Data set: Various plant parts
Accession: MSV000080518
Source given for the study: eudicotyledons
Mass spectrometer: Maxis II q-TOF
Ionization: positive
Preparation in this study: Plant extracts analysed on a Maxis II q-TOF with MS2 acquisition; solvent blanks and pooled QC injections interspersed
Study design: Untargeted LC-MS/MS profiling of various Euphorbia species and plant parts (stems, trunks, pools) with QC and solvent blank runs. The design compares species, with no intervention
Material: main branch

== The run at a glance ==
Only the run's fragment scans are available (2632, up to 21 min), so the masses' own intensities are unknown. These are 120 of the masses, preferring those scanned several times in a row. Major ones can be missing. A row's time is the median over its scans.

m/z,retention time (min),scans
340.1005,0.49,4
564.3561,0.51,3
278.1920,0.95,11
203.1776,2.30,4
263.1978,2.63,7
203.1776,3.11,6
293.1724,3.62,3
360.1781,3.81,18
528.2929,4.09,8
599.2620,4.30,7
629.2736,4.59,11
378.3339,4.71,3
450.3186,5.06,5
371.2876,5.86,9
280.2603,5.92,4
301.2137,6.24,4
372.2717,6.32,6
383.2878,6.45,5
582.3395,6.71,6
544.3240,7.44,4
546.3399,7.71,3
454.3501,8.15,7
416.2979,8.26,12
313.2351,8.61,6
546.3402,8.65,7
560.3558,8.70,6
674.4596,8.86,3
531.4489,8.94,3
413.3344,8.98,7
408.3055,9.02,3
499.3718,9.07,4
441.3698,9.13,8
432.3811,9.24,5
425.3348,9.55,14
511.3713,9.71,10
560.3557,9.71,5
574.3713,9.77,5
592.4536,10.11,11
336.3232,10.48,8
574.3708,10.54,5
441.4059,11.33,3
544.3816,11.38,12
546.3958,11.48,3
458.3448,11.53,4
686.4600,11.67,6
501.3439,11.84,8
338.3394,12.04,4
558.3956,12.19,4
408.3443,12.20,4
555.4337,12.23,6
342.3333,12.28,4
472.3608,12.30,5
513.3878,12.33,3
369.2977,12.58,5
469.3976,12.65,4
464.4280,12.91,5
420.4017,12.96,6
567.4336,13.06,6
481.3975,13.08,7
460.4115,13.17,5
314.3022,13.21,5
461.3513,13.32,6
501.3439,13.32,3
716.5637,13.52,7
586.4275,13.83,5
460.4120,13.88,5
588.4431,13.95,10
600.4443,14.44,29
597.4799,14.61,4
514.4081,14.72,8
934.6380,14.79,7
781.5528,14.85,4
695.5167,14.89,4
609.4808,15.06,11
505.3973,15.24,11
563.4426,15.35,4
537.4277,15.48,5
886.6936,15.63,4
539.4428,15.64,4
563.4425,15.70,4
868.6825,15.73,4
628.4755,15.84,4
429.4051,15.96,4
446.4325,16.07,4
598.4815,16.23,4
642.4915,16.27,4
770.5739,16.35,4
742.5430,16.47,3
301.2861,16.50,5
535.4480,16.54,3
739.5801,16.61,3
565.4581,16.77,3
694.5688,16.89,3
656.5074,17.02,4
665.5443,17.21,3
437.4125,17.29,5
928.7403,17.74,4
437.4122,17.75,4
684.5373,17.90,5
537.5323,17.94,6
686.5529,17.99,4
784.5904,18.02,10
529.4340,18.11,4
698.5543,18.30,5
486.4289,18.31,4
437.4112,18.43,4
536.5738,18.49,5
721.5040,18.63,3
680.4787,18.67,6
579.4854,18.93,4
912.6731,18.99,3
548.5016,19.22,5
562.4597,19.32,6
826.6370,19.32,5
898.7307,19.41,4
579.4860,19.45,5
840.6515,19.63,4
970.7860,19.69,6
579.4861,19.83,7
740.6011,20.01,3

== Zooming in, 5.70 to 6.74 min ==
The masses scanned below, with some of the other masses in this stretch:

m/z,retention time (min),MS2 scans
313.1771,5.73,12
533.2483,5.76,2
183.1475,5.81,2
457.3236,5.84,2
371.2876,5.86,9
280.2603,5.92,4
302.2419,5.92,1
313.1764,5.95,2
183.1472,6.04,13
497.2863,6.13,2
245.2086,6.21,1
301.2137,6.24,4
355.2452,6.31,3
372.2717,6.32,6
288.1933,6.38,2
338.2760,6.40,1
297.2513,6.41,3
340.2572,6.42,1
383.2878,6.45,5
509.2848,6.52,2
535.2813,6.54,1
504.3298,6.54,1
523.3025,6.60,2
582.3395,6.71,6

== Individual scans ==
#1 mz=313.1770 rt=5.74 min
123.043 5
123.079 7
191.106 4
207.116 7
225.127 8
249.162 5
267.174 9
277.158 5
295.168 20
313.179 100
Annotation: Ion formula C20H25O3+; adduct and structure open. A better scan would help confirm this. Estimated probability 0.97.
Peak formulas, by exact mass:
- 123.043: C7H7O2+
- 123.079: C8H11O+
- 191.106: C12H15O2+
- 207.116: C16H15+
- 225.127: C16H17O+ (loss of C4H8O2)
- 249.162: C19H21+ (loss of CH2O2 + H2O)
- 267.174: C19H23O+ (loss of CH2O2)
- 277.158: C20H21O+ (loss of 2 H2O)
- 295.168: C20H23O2+ (loss of H2O)
- 313.179: precursor

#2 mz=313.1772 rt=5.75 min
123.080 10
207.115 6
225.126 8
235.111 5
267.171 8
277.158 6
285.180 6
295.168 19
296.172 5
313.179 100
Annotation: Ion formula C20H25O3+; adduct and structure open. A better scan would help confirm this. Estimated probability 0.97.
Peak formulas, by exact mass:
- 123.080: C8H11O+
- 207.115: C16H15+
- 225.126: C16H17O+ (loss of C4H8O2)
- 235.111: C17H15O+
- 267.171: C19H23O+ (loss of CH2O2)
- 277.158: C20H21O+ (loss of 2 H2O)
- 295.168: C20H23O2+ (loss of H2O)
- 313.179: precursor

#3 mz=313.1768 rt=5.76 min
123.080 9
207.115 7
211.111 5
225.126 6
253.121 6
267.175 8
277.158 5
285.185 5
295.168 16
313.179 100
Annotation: Tentative composition C20H25O3+. Estimated probability 0.76.
Peak formulas, by exact mass:
- 123.080: C8H11O+
- 207.115: C16H15+
- 211.111: C15H15O+
- 225.126: C16H17O+ (loss of C4H8O2)
- 253.121: C17H17O2+ (loss of C3H8O)
- 267.175: C19H23O+ (loss of CH2O2)
- 277.158: C20H21O+ (loss of 2 H2O)
- 285.185: C19H25O2+ (loss of CO)
- 295.168: C20H23O2+ (loss of H2O)
- 313.179: precursor

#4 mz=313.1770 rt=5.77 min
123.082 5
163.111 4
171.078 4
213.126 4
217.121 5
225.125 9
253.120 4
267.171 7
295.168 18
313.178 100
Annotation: Ion formula C20H25O3+; adduct and structure open. A better scan would help confirm this. Estimated probability 0.97.
Peak formulas, by exact mass:
- 163.111: C11H15O+
- 213.126: C15H17O+
- 217.121: C14H17O2+ (loss of C6H8O)
- 225.125: C16H17O+ (loss of C4H8O2)
- 253.120: C17H17O2+ (loss of C3H8O)
- 267.171: C19H23O+ (loss of CH2O2)
- 295.168: C20H23O2+ (loss of H2O)
- 313.178: precursor

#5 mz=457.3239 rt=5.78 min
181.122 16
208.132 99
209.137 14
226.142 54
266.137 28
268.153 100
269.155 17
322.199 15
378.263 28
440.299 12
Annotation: C24H45N2O6+; most likely C24H41NO6 as [M+NH4]+. No structure assigned. Estimated probability 0.83.
Peak formulas, by exact mass:
- 181.122: C11H17O2+
- 208.132: C12H18NO2+
- 226.142: C12H20NO3+
- 268.153: C14H22NO4+
- 378.263: C22H36NO4+
- 440.299: C24H42NO6+ (loss of NH3)

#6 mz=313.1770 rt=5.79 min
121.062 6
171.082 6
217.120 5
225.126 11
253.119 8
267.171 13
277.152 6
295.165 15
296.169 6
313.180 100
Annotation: Ion formula C20H25O3+; adduct and structure open. A better scan would help confirm this.

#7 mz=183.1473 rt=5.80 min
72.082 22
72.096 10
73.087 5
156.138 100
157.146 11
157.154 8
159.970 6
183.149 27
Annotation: C10H19N2O+; most likely C10H18N2O as [M+H]+. No structure assigned. A better scan would help confirm this. Estimated probability 0.92.
Possible structures (probability):
- 0.07 N-(1-cyano-2-methylpropyl)-3-methylbutanamide, CC(C)CC(=O)NC(C#N)C(C)C as [M+H]+
- 0.04 Valrocemide, CCCC(CCC)C(=O)NCC(N)=O as [M+H-H2O]+
- 0.03 N-(1-cyano-2-methylpropyl)-2,2-dimethylpropanamide, CC(C)C(C#N)NC(=O)C(C)(C)C as [M+H]+
- 0.86 something else
Peak formulas, by exact mass:
- 72.082: C4H10N+
- 156.138: C9H18NO+ (loss of HCN)
- 183.149: precursor

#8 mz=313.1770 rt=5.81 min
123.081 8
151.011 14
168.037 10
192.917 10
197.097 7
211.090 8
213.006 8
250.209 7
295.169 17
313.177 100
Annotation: Ion formula C20H25O3+; adduct and structure open. A better scan would help confirm this.

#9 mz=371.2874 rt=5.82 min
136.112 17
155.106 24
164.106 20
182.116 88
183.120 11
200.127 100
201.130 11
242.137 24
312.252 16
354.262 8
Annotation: Ion formula C20H39N2O4+; adduct and structure open. Estimated probability 1.00.
Peak formulas, by exact mass:
- 136.112: C9H14N+
- 155.106: C9H15O2+
- 164.106: C10H14NO+
- 182.116: C10H16NO2+
- 200.127: C10H18NO3+
- 242.137: C12H20NO4+
- 312.252: C18H34NO3+ (loss of C2H5NO)
- 354.262: C20H36NO4+ (loss of NH3)

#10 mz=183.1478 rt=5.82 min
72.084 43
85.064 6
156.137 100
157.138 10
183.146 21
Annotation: C10H19N2O+; most likely C10H18N2O as [M+H]+. No structure assigned. Estimated probability 0.98.
Possible structures (probability):
- 0.08 N-(1-cyano-2-methylpropyl)-3-methylbutanamide, CC(C)CC(=O)NC(C#N)C(C)C as [M+H]+
- 0.04 Valrocemide, CCCC(CCC)C(=O)NCC(N)=O as [M+H-H2O]+
- 0.04 N-(1-cyano-2-methylpropyl)-2,2-dimethylpropanamide, CC(C)C(C#N)NC(=O)C(C)(C)C as [M+H]+
- 0.84 something else
Peak formulas, by exact mass:
- 85.064: C5H9O+ (loss of C5H10N2)
- 156.137: C9H18NO+ (loss of HCN)

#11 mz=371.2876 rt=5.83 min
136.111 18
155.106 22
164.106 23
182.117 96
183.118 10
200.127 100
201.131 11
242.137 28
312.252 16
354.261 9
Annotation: Ion formula C20H39N2O4+; adduct and structure open. Estimated probability 1.00.
Peak formulas, by exact mass:
- 136.111: C9H14N+
- 155.106: C9H15O2+
- 164.106: C10H14NO+
- 182.117: C10H16NO2+
- 200.127: C10H18NO3+
- 242.137: C12H20NO4+
- 312.252: C18H34NO3+ (loss of C2H5NO)
- 354.261: C20H36NO4+ (loss of NH3)

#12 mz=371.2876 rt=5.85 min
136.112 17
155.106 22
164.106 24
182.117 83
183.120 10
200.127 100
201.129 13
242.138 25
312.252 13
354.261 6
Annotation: Ion formula C20H39N2O4+; adduct and structure open. Estimated probability 1.00. Class: Fatty Acyls.
Peak formulas, by exact mass:
- 136.112: C9H14N+
- 155.106: C9H15O2+
- 164.106: C10H14NO+
- 182.117: C10H16NO2+
- 200.127: C10H18NO3+
- 242.138: C12H20NO4+
- 312.252: C18H34NO3+ (loss of C2H5NO)
- 354.261: C20H36NO4+ (loss of NH3)

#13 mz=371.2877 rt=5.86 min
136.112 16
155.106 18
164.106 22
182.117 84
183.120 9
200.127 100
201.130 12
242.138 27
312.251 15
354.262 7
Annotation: Ion formula C20H39N2O4+; adduct and structure open. Estimated probability 1.00.
Peak formulas, by exact mass:
- 136.112: C9H14N+
- 155.106: C9H15O2+
- 164.106: C10H14NO+
- 182.117: C10H16NO2+
- 200.127: C10H18NO3+
- 242.138: C12H20NO4+
- 312.251: C18H34NO3+ (loss of C2H5NO)
- 354.262: C20H36NO4+ (loss of NH3)

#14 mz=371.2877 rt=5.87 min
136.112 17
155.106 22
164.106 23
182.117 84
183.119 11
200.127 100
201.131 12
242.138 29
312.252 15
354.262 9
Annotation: Ion formula C20H39N2O4+; adduct and structure open. Estimated probability 1.00.
Peak formulas, by exact mass:
- 136.112: C9H14N+
- 155.106: C9H15O2+
- 164.106: C10H14NO+
- 182.117: C10H16NO2+
- 200.127: C10H18NO3+
- 242.138: C12H20NO4+
- 312.252: C18H34NO3+ (loss of C2H5NO)
- 354.262: C20H36NO4+ (loss of NH3)

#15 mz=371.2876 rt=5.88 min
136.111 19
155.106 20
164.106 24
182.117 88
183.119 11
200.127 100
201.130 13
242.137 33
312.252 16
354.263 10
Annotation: Ion formula C20H39N2O4+; adduct and structure open. Estimated probability 1.00. Class: Fatty Acyls.
Peak formulas, by exact mass:
- 136.111: C9H14N+
- 155.106: C9H15O2+
- 164.106: C10H14NO+
- 182.117: C10H16NO2+
- 200.127: C10H18NO3+
- 242.137: C12H20NO4+
- 312.252: C18H34NO3+ (loss of C2H5NO)
- 354.263: C20H36NO4+ (loss of NH3)

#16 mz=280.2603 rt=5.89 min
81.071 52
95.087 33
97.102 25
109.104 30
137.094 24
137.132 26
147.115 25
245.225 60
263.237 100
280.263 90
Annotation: A weak lead: FA 18:2 amide, C18H33NO, [M+H]+. Estimated probability 0.58.
Peak formulas, by exact mass:
- 81.071: C6H9+
- 97.102: C7H13+
- 137.132: C10H17+
- 147.115: C11H15+
- 245.225: C18H29+ (loss of H2O + NH3)
- 263.237: C18H31O+ (loss of NH3)
- 280.263: precursor

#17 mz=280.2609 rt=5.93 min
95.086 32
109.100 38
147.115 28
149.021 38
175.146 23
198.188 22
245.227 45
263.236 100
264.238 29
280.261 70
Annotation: Tentative composition C18H34NO+. Estimated probability 0.69.
Peak formulas, by exact mass:
- 95.086: C7H11+
- 109.100: C8H13+
- 147.115: C11H15+
- 245.227: C18H29+ (loss of H2O + NH3)
- 263.236: C18H31O+ (loss of NH3)
- 280.261: precursor

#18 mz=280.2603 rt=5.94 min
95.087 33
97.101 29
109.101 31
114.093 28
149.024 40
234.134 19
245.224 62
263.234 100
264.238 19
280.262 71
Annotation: A weak lead: FA 18:2 amide, C18H33NO, [M+H]+. A better scan would help confirm this. Estimated probability 0.51.
Peak formulas, by exact mass:
- 95.087: C7H11+
- 97.101: C7H13+
- 109.101: C8H13+
- 114.093: C6H12NO+
- 245.224: C18H29+ (loss of H2O + NH3)
- 263.234: C18H31O+ (loss of NH3)
- 280.262: precursor

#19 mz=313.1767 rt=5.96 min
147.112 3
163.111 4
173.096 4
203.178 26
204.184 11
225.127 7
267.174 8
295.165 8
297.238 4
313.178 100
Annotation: Tentative composition C20H25O3+. A better scan would help confirm this.

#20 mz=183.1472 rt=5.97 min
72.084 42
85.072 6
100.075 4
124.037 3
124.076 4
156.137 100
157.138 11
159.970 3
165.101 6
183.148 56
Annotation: C10H19N2O+; most likely C10H18N2O as [M+H]+. No structure assigned. A better scan would help confirm this. Estimated probability 0.92.
Possible structures (probability):
- 0.07 N-(1-cyano-2-methylpropyl)-3-methylbutanamide, CC(C)CC(=O)NC(C#N)C(C)C as [M+H]+
- 0.04 Valrocemide, CCCC(CCC)C(=O)NCC(N)=O as [M+H-H2O]+
- 0.03 N-(1-cyano-2-methylpropyl)-2,2-dimethylpropanamide, CC(C)C(C#N)NC(=O)C(C)(C)C as [M+H]+
- 0.86 something else
Peak formulas, by exact mass:
- 124.076: C7H10NO+ (loss of C3H9N)
- 156.137: C9H18NO+ (loss of HCN)
- 183.148: precursor

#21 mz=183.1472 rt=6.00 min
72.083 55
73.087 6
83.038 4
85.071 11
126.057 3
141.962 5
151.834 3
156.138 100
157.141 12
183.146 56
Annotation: C10H19N2O+; most likely C10H18N2O as [M+H]+. No structure assigned. A better scan would help confirm this. Estimated probability 0.92.
Possible structures (probability):
- 0.07 N-(1-cyano-2-methylpropyl)-3-methylbutanamide, CC(C)CC(=O)NC(C#N)C(C)C as [M+H]+
- 0.04 Valrocemide, CCCC(CCC)C(=O)NCC(N)=O as [M+H-H2O]+
- 0.03 N-(1-cyano-2-methylpropyl)-2,2-dimethylpropanamide, CC(C)C(C#N)NC(=O)C(C)(C)C as [M+H]+
- 0.86 something else
Peak formulas, by exact mass:
- 156.138: C9H18NO+ (loss of HCN)

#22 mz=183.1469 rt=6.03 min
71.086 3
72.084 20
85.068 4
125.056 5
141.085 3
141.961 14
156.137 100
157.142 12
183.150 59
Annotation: C10H19N2O+; most likely C10H18N2O as [M+H]+. No structure assigned. A better scan would help confirm this. Estimated probability 0.92.
Possible structures (probability):
- 0.07 N-(1-cyano-2-methylpropyl)-3-methylbutanamide, CC(C)CC(=O)NC(C#N)C(C)C as [M+H]+
- 0.04 Valrocemide, CCCC(CCC)C(=O)NCC(N)=O as [M+H-H2O]+
- 0.03 N-(1-cyano-2-methylpropyl)-2,2-dimethylpropanamide, CC(C)C(C#N)NC(=O)C(C)(C)C as [M+H]+
- 0.86 something else
Peak formulas, by exact mass:
- 156.137: C9H18NO+ (loss of HCN)
- 183.150: precursor

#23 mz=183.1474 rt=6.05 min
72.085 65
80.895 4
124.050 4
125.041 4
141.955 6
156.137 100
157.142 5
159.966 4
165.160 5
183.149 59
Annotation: C10H19N2O+; most likely C10H18N2O as [M+H]+. No structure assigned. A better scan would help confirm this. Estimated probability 0.92.
Possible structures (probability):
- 0.07 N-(1-cyano-2-methylpropyl)-3-methylbutanamide, CC(C)CC(=O)NC(C#N)C(C)C as [M+H]+
- 0.04 Valrocemide, CCCC(CCC)C(=O)NCC(N)=O as [M+H-H2O]+
- 0.03 N-(1-cyano-2-methylpropyl)-2,2-dimethylpropanamide, CC(C)C(C#N)NC(=O)C(C)(C)C as [M+H]+
- 0.86 something else
Peak formulas, by exact mass:
- 156.137: C9H18NO+ (loss of HCN)
- 183.149: precursor

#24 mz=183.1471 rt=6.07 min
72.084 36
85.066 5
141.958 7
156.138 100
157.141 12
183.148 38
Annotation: C10H19N2O+; most likely C10H18N2O as [M+H]+. No structure assigned. A better scan would help confirm this. Estimated probability 0.92.
Possible structures (probability):
- 0.07 N-(1-cyano-2-methylpropyl)-3-methylbutanamide, CC(C)CC(=O)NC(C#N)C(C)C as [M+H]+
- 0.04 Valrocemide, CCCC(CCC)C(=O)NCC(N)=O as [M+H-H2O]+
- 0.03 N-(1-cyano-2-methylpropyl)-2,2-dimethylpropanamide, CC(C)C(C#N)NC(=O)C(C)(C)C as [M+H]+
- 0.86 something else
Peak formulas, by exact mass:
- 85.066: C5H9O+ (loss of C5H10N2)
- 156.138: C9H18NO+ (loss of HCN)
- 183.148: precursor

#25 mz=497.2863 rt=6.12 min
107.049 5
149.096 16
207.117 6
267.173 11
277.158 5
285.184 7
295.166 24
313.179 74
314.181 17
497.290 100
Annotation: Tentative composition C30H41O6+. This ion alone may not settle the call. Estimated probability 0.67.
Peak formulas, by exact mass:
- 107.049: C7H7O+
- 149.096: C10H13O+
- 207.117: C16H15+
- 267.173: C19H23O+
- 277.158: C20H21O+
- 285.184: C19H25O2+
- 295.166: C20H23O2+
- 313.179: C20H25O3+
- 497.290: precursor

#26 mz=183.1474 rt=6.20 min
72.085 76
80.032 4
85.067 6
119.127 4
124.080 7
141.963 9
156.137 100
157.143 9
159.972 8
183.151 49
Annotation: C10H19N2O+; most likely C10H18N2O as [M+H]+. No structure assigned. A better scan would help confirm this. Estimated probability 0.87.
Peak formulas, by exact mass:
- 156.137: C9H18NO+ (loss of HCN)
- 183.151: precursor

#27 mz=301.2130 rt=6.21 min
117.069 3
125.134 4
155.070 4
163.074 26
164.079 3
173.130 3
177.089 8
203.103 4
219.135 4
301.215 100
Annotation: C20H29O2+; most likely C20H28O2 as [M+H]+. No structure assigned. Estimated probability 0.77.
Possible structures for C20H28O2 [M+H]+ (probability):
- 0.09 Jolkinolide E, CC1=C2C=C3CCC4C(C)(C)CCCC4(C)C3CC2OC1=O
- 0.04 CC1(C)CCCC2(C)C3CC(C4=CCOC4=O)CC3=CCC12
- 0.87 something else
Peak formulas, by exact mass:
- 117.069: C9H9+
- 125.134: C9H17+
- 163.074: C10H11O2+
- 177.089: C11H13O2+
- 219.135: C14H19O2+ (loss of C6H10)
- 301.215: precursor

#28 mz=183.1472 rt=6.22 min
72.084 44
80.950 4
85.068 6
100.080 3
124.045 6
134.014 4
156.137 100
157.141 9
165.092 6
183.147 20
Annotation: C10H19N2O+; most likely C10H18N2O as [M+H]+. No structure assigned. A better scan would help confirm this. Estimated probability 0.74.
Peak formulas, by exact mass:
- 156.137: C9H18NO+ (loss of HCN)
- 183.147: precursor

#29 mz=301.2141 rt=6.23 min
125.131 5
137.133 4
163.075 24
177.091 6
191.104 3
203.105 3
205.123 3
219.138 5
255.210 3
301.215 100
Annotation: C20H29O2+; most likely C20H28O2 as [M+H]+. No structure assigned. Estimated probability 0.78.
Possible structures for C20H28O2 [M+H]+ (probability):
- 0.09 Jolkinolide E, CC1=C2C=C3CCC4C(C)(C)CCCC4(C)C3CC2OC1=O
- 0.04 CC1(C)CCCC2(C)C3CC(C4=CCOC4=O)CC3=CCC12
- 0.87 something else
Peak formulas, by exact mass:
- 125.131: C9H17+
- 137.133: C10H17+
- 163.075: C10H11O2+
- 177.091: C11H13O2+
- 191.104: C12H15O2+
- 203.105: C13H15O2+ (loss of C7H14)
- 205.123: C13H17O2+ (loss of C7H12)
- 219.138: C14H19O2+ (loss of C6H10)
- 255.210: C19H27+ (loss of CH2O2)
- 301.215: precursor

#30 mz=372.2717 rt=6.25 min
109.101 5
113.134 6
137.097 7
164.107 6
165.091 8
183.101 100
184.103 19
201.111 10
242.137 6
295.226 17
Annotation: Ranked ion formulas (unconfirmed): C20H38NO5+ 0.34.

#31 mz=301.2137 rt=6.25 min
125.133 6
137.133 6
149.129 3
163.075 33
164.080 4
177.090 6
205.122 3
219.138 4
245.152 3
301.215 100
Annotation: C20H29O2+; most likely C20H28O2 as [M+H]+. No structure assigned. Estimated probability 0.79.
Possible structures for C20H28O2 [M+H]+ (probability):
- 0.09 Jolkinolide E, CC1=C2C=C3CCC4C(C)(C)CCCC4(C)C3CC2OC1=O
- 0.04 CC1(C)CCCC2(C)C3CC(C4=CCOC4=O)CC3=CCC12
- 0.87 something else
Peak formulas, by exact mass:
- 125.133: C9H17+
- 137.133: C10H17+
- 163.075: C10H11O2+
- 177.090: C11H13O2+
- 205.122: C13H17O2+ (loss of C7H12)
- 219.138: C14H19O2+ (loss of C6H10)
- 245.152: C16H21O2+ (loss of C4H8)
- 301.215: precursor

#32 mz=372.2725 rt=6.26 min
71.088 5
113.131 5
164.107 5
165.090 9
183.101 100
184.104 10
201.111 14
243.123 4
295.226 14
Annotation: Ranked ion formulas (unconfirmed): C20H38NO5+ 0.70. Under C20H38NO5+: assigned ions: 295.226 C18H31O3+, 201.111 C10H17O4+, 183.101 C10H15O3+, 165.090 C10H13O2+, 164.107 C10H14NO+, 113.131 C8H17+.

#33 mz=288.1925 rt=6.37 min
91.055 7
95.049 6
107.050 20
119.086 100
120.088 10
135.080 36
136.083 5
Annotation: Tentative composition C18H26NO2+. Estimated probability 0.51.
Possible structures for C18H22O2 [M+NH4]+ (probability):
- 0.14 Dicumyl peroxide, CC(C)(OOC(C)(C)c1ccccc1)c1ccccc1
- 0.86 something else
Peak formulas, by exact mass:
- 91.055: C7H7+
- 95.049: C6H7O+
- 107.050: C7H7O+
- 119.086: C9H11+
- 135.080: C9H11O+

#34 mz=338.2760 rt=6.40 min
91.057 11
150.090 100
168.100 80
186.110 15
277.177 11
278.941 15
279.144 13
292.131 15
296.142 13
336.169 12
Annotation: Tentative composition C19H36N3O2+. This ion alone may not settle the call. Estimated probability 0.68.
Peak formulas, by exact mass:
- 150.090: C9H12NO+
- 168.100: C9H14NO2+

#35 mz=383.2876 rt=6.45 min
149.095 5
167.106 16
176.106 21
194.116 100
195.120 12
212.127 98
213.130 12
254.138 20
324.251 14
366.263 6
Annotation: C21H39N2O4+; most likely C21H35NO4 as [M+NH4]+. No structure assigned. Estimated probability 0.96.
Peak formulas, by exact mass:
- 149.095: C10H13O+
- 167.106: C10H15O2+
- 176.106: C11H14NO+
- 194.116: C11H16NO2+
- 212.127: C11H18NO3+
- 254.138: C13H20NO4+
- 324.251: C19H34NO3+ (loss of C2H5NO)
- 366.263: C21H36NO4+ (loss of NH3)

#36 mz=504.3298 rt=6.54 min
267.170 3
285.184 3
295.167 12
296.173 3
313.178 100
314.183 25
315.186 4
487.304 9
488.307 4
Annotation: Tentative composition C27H47NNaO6+. This ion alone may not settle the call. Estimated probability 0.84.
Peak formulas, by exact mass:
- 313.178: C18H26NaO3+
- 487.304: C27H44NaO6+ (loss of NH3)

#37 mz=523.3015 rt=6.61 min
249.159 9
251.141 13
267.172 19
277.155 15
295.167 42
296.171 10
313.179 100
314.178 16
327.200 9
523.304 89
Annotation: Tentative composition C30H44NaO6+. This ion alone may not settle the call. Estimated probability 0.71.

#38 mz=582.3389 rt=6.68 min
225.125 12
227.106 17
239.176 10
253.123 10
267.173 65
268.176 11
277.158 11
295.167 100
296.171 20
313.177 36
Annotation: C34H48NO7+; most likely C34H44O7 as [M+NH4]+. No structure assigned. Estimated probability 0.95. Class: Prenol lipids.
Peak formulas, by exact mass:
- 225.125: C16H17O+
- 227.106: C15H15O2+
- 239.176: C18H23+
- 253.123: C17H17O2+
- 267.173: C19H23O+
- 277.158: C20H21O+
- 295.167: C20H23O2+
- 313.177: C20H25O3+

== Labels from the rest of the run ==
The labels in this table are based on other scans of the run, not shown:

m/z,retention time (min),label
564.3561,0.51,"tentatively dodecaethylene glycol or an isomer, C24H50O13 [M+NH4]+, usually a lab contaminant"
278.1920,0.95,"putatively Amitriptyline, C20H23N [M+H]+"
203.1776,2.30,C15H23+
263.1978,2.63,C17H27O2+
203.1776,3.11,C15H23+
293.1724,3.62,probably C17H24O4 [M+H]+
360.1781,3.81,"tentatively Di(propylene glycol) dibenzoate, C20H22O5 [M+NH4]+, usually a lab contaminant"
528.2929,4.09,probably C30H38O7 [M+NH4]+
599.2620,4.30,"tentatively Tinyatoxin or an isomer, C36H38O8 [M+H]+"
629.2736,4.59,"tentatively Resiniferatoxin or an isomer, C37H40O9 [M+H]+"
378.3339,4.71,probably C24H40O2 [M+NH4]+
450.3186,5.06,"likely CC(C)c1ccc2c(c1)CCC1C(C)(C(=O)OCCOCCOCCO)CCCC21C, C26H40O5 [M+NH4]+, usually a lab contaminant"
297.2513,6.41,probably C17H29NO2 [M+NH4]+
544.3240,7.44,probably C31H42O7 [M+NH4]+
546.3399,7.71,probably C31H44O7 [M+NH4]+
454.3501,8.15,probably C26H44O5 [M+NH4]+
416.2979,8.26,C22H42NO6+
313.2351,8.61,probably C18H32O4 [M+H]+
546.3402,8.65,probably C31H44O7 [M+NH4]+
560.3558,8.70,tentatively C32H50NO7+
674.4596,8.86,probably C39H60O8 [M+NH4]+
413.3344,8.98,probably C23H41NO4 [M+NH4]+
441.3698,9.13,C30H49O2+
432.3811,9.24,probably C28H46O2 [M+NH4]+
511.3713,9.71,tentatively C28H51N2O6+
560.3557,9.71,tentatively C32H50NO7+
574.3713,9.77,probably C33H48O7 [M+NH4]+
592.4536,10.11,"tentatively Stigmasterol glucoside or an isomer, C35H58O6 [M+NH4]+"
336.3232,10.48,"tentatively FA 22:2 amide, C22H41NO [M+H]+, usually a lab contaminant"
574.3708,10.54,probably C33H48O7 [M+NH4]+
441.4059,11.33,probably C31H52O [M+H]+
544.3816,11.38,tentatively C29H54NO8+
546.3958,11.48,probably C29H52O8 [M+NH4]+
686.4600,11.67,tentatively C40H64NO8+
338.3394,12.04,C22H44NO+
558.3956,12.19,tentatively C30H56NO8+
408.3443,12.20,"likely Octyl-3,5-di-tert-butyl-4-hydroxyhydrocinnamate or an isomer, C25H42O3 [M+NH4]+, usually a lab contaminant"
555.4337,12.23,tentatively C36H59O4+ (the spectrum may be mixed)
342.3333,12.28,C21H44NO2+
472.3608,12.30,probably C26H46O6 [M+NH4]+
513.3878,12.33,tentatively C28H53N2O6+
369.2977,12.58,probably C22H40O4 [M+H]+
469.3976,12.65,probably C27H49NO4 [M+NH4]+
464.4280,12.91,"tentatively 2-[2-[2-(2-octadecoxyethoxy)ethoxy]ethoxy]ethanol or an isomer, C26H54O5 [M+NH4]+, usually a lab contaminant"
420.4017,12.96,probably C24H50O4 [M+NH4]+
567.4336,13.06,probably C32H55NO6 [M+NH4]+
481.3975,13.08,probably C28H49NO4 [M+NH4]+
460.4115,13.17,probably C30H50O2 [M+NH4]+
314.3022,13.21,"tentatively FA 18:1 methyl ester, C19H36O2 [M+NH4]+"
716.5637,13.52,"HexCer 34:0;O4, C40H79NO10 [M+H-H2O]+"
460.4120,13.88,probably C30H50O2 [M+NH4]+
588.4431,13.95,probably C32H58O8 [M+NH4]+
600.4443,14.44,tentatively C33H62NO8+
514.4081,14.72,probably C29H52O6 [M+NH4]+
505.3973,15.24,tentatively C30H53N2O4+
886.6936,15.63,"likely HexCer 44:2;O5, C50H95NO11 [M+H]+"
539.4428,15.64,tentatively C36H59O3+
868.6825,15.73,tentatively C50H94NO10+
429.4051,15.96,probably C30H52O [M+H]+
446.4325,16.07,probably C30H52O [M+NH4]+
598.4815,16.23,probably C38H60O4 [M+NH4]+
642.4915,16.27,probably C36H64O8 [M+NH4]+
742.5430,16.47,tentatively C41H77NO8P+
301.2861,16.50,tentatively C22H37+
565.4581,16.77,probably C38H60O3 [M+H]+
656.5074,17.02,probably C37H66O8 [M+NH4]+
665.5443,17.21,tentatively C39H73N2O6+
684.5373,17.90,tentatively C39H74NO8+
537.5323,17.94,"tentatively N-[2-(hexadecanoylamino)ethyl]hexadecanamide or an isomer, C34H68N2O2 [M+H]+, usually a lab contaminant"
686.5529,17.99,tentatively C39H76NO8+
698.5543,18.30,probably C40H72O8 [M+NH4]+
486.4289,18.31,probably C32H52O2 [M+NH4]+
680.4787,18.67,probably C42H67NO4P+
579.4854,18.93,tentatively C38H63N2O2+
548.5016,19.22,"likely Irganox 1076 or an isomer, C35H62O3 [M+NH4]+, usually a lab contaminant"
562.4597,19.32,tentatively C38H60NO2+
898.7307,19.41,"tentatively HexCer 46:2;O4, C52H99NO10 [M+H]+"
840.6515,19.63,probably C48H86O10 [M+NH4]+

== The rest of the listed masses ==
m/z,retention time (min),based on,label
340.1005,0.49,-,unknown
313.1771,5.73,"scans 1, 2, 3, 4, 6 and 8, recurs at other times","probably C20H25O3+ (perhaps background, or a peak's tail)"
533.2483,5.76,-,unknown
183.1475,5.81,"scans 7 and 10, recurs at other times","probably C10H18N2O [M+H]+ (perhaps background, or a peak's tail)"
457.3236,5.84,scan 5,probably C24H41NO6 [M+NH4]+
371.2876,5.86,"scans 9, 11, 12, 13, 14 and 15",C20H39N2O4+
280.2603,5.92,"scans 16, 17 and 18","tentatively FA 18:2 amide, C18H33NO [M+H]+"
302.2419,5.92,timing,probably [M+Na]+ of the molecule that gives 280.2603 (tentatively FA 18:2 amide)
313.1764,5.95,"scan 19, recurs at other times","tentatively C20H25O3+ (perhaps background, or a peak's tail)"
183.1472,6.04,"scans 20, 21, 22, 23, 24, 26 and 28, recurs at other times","probably C10H18N2O [M+H]+ (perhaps background, or a peak's tail)"
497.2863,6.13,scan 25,tentatively C30H41O6+
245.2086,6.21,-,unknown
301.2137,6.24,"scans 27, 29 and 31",probably C20H28O2 [M+H]+
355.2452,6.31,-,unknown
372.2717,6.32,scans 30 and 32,unknown
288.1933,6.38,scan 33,tentatively C18H26NO2+
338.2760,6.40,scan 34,tentatively C19H36N3O2+
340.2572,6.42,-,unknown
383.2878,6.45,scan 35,probably C21H35NO4 [M+NH4]+
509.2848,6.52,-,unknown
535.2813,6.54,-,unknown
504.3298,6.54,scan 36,tentatively C27H47NNaO6+
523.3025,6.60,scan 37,tentatively C30H44NaO6+
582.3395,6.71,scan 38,probably C34H44O7 [M+NH4]+
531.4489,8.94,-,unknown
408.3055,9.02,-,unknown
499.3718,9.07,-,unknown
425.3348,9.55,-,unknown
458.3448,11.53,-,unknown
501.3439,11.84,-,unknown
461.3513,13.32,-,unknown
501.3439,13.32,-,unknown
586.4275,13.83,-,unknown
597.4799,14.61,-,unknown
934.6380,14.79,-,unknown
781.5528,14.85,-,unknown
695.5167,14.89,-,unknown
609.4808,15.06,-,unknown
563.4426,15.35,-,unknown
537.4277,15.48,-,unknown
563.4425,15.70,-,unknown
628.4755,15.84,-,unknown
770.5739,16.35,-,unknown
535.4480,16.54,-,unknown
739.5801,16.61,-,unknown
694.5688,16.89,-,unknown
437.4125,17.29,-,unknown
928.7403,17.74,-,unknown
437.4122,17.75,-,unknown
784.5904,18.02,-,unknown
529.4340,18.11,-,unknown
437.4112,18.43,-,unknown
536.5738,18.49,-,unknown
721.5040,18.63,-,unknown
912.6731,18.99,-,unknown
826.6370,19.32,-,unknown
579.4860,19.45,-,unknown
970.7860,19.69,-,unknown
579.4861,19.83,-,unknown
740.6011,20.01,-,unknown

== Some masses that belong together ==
- At 5.92 min, 2 masses probably come from one molecule, tentatively FA 18:2 amide (C18H33NO): 280.2603 [M+H]+ and 302.2419 [M+Na]+.